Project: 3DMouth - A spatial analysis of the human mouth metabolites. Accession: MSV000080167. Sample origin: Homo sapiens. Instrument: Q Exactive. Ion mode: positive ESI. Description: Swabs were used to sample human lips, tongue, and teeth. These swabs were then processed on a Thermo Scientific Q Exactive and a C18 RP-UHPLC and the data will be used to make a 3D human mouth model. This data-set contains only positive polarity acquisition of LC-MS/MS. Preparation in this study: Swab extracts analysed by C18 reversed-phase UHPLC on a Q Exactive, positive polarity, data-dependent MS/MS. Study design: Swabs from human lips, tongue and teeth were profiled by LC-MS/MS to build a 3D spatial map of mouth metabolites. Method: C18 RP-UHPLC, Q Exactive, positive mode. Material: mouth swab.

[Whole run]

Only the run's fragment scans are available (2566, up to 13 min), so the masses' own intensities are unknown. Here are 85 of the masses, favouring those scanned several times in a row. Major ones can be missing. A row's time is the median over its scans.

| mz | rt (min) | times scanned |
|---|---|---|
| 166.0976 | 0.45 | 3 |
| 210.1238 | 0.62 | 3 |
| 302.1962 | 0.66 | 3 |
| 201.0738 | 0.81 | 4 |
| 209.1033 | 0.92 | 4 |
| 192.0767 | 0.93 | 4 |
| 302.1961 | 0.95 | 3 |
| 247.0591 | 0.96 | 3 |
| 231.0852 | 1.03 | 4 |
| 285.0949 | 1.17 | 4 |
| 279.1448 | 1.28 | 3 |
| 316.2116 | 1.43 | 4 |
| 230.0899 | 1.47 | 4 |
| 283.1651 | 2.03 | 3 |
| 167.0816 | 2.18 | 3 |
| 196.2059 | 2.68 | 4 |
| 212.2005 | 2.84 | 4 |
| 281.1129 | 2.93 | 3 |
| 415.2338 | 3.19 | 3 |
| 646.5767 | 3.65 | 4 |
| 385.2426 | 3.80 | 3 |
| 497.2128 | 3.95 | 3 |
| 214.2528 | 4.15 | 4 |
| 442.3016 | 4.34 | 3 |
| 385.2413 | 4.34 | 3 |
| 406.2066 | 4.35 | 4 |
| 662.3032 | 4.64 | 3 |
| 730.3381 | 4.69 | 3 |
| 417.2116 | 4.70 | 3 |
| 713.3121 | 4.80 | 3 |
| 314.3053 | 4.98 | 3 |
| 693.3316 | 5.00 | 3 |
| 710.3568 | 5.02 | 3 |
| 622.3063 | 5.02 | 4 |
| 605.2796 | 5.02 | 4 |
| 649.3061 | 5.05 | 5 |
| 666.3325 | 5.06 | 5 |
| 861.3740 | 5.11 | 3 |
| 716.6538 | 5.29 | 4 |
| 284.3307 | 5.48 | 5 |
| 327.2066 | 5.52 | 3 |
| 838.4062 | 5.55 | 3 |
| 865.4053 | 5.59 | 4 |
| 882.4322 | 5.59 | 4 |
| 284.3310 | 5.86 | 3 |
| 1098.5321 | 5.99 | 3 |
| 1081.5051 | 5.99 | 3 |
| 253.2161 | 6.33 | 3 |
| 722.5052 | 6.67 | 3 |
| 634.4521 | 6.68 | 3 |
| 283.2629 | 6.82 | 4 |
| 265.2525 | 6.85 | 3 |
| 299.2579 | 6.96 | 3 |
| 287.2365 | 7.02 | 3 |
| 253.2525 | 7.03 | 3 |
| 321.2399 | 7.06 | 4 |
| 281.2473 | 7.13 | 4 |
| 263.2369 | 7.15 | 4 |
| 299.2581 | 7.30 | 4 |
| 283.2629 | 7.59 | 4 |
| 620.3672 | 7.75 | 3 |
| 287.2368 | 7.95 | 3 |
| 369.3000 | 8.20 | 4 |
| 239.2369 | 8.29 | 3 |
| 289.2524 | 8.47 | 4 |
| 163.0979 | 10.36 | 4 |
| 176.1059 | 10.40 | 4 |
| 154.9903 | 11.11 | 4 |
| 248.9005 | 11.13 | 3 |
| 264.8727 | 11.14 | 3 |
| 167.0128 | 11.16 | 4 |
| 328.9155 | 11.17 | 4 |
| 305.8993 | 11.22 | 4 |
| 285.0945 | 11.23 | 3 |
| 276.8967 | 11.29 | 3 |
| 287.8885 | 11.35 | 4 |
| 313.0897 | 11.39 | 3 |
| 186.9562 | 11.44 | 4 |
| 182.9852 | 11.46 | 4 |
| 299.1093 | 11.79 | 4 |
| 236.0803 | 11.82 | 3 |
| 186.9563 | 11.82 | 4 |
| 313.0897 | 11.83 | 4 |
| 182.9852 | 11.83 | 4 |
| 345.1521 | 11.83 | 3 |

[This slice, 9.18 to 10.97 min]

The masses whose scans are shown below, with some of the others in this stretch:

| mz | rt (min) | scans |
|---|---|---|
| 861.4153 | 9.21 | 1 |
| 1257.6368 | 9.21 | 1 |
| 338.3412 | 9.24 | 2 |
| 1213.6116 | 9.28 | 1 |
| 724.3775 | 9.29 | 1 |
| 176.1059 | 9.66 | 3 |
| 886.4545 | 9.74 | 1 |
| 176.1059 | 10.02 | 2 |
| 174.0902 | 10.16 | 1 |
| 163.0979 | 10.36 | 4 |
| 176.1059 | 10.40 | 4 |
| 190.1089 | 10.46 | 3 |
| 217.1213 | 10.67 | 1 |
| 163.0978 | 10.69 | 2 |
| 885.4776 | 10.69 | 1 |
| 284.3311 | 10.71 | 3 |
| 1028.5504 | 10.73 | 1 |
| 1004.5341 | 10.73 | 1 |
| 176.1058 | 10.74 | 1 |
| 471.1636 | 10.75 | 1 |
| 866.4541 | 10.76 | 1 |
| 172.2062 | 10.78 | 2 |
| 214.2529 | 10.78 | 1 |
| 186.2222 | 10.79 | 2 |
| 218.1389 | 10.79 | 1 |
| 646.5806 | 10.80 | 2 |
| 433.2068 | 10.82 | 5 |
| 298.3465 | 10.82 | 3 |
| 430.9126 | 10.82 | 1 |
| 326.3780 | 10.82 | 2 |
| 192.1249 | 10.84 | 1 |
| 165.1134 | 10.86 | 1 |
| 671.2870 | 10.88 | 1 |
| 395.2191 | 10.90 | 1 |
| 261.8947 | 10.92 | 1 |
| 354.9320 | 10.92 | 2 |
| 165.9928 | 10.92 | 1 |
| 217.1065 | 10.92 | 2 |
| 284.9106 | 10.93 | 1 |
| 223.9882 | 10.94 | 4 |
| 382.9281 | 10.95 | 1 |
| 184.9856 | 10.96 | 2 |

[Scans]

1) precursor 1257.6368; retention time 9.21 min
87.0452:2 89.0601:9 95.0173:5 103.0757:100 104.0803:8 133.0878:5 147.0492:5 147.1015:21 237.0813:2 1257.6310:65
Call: Small ions: 103.0757 C5H11O2+, 89.0601 C4H9O2+.

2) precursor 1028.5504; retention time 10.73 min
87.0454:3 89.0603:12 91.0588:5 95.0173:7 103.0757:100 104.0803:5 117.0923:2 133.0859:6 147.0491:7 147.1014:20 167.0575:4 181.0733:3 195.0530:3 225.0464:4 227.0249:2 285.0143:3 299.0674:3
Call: Small ions: 103.0757 C5H11O2+, 89.0603 C4H9O2+.

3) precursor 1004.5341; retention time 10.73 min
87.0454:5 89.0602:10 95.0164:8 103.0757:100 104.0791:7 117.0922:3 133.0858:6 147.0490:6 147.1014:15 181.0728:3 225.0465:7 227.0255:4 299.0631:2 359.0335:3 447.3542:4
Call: Small ions: 103.0757 C5H11O2+, 89.0602 C4H9O2+.

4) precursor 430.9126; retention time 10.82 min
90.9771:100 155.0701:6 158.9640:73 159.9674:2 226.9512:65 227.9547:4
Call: Reads as salt cluster ion.

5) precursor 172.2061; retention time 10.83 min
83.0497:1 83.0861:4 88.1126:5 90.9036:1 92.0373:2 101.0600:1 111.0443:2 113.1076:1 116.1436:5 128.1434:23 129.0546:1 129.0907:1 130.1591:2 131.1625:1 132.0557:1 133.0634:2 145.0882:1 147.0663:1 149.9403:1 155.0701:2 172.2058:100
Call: Ion C11H26N+, likely [M+H]+ of C11H25N; structure open.
Fragment ions: m/z 83.0861 C6H11+; m/z 88.1126 C5H14N+ (loss of C6H12); m/z 116.1436 C7H18N+ (loss of C4H8); m/z 128.1434 C8H18N+ (loss of C3H8); m/z 130.1591 C8H20N+ (loss of C3H6); m/z 172.2058 precursor

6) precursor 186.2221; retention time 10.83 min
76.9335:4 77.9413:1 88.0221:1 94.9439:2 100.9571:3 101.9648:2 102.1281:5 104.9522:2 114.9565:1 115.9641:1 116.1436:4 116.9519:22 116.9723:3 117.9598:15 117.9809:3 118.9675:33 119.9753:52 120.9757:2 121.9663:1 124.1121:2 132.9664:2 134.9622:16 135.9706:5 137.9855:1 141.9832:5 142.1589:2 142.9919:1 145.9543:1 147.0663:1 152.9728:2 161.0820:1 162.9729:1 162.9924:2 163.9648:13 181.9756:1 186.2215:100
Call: Ion formula C12H28N+; adduct and structure open. Possibly formed in the source. Some main peaks are unassigned, so the spectrum may be mixed.

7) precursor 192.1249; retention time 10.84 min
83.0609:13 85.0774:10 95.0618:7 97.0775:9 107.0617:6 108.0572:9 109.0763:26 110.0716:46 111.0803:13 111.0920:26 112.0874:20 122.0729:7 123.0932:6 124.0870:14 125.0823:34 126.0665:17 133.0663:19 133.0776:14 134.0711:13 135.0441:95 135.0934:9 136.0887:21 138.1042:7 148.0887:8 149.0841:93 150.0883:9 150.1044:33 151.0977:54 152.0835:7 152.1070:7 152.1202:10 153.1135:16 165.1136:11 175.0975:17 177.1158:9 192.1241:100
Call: Ion formula C9H14N5+; adduct and structure open.

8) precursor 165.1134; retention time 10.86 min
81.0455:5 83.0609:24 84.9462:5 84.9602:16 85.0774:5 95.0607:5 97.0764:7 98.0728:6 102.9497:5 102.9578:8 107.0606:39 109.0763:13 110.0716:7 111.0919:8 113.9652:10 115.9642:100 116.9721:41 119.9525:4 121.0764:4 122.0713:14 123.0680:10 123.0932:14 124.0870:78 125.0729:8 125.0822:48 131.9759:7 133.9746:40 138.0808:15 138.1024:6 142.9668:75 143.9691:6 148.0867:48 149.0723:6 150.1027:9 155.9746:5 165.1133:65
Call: Best ion formula, uncertain: C8H13N4+.

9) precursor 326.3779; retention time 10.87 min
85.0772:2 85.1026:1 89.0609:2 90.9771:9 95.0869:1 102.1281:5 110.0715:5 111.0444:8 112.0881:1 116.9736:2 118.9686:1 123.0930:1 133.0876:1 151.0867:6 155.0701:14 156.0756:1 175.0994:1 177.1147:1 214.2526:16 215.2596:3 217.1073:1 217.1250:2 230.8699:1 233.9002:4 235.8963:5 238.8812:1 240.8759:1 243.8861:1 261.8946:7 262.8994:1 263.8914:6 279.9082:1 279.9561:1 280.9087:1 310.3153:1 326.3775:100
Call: Best ion formula, uncertain: C22H48N+. This spectrum alone may not be enough to confirm it.

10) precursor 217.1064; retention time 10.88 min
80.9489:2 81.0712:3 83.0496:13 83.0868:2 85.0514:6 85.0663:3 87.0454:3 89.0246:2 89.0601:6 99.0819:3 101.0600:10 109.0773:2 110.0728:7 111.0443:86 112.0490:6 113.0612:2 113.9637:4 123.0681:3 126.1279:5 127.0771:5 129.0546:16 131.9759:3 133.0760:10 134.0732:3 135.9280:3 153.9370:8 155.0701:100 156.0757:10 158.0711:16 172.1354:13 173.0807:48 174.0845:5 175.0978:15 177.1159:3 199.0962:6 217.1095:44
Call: [M+H]+ of C10H16O5; best candidate, uncertain: Lactone G (AA-DEG), O=C1CCCCC(=O)OCCOCCO1.
Fragment ions: m/z 83.0496 C5H7O+ (loss of C5H10O4); m/z 89.0601 C4H9O2+ (loss of C6H8O3); m/z 101.0600 C5H9O2+ (loss of C5H8O3); m/z 111.0443 C6H7O2+ (loss of C4H10O3); m/z 129.0546 C6H9O3+ (loss of C4H8O2); m/z 173.0807 C8H13O4+ (loss of C2H4O); m/z 175.0978 C8H15O4+ (loss of C2H2O); m/z 199.0962 C10H15O4+ (loss of H2O); m/z 217.1095 precursor
Ranked candidates for C10H16O5 [M+H]+: Lactone G (AA-DEG), O=C1CCCCC(=O)OCCOCCO1: 61%; other: 39%

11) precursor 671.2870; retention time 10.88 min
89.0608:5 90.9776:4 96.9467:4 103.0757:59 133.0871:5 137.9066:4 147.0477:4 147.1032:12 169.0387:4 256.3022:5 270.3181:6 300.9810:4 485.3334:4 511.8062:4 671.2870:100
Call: Best ion formula, uncertain: C30H48NaO15+. This ion alone may not settle the call.
Fragment ions: m/z 89.0608 C4H9O2+; m/z 103.0757 C5H11O2+; m/z 133.0871 C6H13O3+; m/z 300.9810 C8H6NaO11+; m/z 671.2870 precursor

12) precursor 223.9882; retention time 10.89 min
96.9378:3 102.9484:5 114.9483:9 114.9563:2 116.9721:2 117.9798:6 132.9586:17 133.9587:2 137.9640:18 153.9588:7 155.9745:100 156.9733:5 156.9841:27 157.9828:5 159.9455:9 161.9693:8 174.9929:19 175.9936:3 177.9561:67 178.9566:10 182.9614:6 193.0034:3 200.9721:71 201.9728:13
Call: Reads as inorganic or metal-containing ion.

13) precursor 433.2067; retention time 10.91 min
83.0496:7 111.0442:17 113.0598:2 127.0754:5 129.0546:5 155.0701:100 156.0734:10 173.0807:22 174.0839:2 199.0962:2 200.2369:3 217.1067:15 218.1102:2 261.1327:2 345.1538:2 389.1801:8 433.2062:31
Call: [M+H]+ of C20H32O10; best candidate, uncertain: 1,4,7,14,17,20-hexaoxacyclohexacosane-8,13,21,26-tetrone, O=C1CCCCC(=O)OCCOCCOC(=O)CCCCC(=O)OCCOCCO1.
Fragment ions: m/z 83.0496 C5H7O+; m/z 111.0442 C6H7O2+; m/z 127.0754 C7H11O2+; m/z 129.0546 C6H9O3+; m/z 173.0807 C8H13O4+; m/z 217.1067 C10H17O5+; m/z 389.1801 C18H29O9+ (loss of C2H4O); m/z 433.2062 precursor
Ranked candidates for C20H32O10 [M+H]+: 1,4,7,14,17,20-hexaoxacyclohexacosane-8,13,21,26-tetrone, O=C1CCCCC(=O)OCCOCCOC(=O)CCCCC(=O)OCCOCCO1: 67%; other: 33%

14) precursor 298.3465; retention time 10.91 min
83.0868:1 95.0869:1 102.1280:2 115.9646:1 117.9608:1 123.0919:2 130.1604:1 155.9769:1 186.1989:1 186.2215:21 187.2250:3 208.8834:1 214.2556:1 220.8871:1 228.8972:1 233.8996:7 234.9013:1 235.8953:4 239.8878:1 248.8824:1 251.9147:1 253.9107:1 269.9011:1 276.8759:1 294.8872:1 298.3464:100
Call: Best ion formula, uncertain: C20H44N+.
Fragment ions: m/z 102.1280 C6H16N+ (loss of C14H28); m/z 186.2215 C12H28N+ (loss of C8H16); m/z 298.3464 precursor

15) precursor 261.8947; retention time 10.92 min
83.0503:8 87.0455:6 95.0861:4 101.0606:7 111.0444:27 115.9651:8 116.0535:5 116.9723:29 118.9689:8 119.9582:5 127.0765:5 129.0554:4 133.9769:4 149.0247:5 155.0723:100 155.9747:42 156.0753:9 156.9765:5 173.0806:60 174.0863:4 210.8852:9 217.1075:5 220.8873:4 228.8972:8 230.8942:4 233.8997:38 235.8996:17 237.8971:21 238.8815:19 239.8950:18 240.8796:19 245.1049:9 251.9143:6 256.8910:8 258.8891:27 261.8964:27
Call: Reads as inorganic or metal-containing ion.

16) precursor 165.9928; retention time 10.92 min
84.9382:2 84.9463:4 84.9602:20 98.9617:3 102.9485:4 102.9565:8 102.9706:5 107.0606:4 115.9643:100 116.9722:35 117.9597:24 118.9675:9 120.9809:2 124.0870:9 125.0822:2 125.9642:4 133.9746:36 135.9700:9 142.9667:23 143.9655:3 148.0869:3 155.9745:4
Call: Reads as inorganic or metal-containing ion.

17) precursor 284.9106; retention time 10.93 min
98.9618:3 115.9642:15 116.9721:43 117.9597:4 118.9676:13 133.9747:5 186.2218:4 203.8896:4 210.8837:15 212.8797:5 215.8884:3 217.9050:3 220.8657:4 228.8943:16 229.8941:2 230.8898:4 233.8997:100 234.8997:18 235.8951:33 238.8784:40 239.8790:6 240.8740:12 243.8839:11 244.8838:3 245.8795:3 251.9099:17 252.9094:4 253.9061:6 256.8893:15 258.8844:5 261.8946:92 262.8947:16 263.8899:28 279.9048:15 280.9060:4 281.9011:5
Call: Reads as inorganic or metal-containing ion.

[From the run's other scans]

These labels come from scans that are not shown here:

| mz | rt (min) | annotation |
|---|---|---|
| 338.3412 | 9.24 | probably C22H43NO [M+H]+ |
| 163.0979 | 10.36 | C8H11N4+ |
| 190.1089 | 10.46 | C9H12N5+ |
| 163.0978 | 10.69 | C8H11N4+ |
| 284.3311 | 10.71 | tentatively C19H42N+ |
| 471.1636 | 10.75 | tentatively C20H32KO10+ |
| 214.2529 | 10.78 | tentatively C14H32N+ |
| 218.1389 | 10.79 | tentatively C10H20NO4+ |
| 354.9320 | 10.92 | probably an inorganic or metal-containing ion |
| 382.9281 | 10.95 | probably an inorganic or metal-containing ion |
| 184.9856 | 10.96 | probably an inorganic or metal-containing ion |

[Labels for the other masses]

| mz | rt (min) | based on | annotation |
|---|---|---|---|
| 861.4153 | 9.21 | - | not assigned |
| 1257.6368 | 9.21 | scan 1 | not assigned |
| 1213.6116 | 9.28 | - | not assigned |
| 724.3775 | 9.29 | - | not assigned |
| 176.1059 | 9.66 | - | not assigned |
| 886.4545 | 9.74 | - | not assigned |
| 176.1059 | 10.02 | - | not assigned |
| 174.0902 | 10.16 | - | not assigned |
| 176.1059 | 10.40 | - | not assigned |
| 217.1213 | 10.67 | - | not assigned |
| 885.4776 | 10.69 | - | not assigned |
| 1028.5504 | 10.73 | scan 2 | not assigned |
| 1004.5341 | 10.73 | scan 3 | not assigned |
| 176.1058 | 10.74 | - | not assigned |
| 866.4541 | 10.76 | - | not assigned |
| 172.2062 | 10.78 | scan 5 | probably C11H25N [M+H]+ |
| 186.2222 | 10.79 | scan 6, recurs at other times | probably C12H28N+ (the spectrum may be mixed) (perhaps background, or a peak's tail) |
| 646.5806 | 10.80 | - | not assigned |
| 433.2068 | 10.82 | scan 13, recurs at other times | tentatively 1,4,7,14,17,20-hexaoxacyclohexacosane-8,13,21,26-tetrone, C20H32O10 [M+H]+, usually a lab contaminant (perhaps background, or a peak's tail) |
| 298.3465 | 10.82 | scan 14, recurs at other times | tentatively C20H44N+ (perhaps background, or a peak's tail) |
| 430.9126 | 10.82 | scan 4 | probably a salt cluster ion |
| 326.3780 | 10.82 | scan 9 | tentatively C22H48N+ |
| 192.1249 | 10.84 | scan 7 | probably C9H14N5+ |
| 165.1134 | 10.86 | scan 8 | tentatively C8H13N4+ |
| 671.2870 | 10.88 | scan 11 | tentatively C30H48NaO15+ |
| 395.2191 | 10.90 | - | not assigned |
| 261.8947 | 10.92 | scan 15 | probably an inorganic or metal-containing ion |
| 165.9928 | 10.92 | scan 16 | probably an inorganic or metal-containing ion |
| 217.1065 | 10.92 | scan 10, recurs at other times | tentatively Lactone G (AA-DEG), C10H16O5 [M+H]+, usually a lab contaminant (perhaps background, or a peak's tail) |
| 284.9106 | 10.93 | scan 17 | probably an inorganic or metal-containing ion |
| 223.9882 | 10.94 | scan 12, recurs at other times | probably an inorganic or metal-containing ion (perhaps background, or a peak's tail) |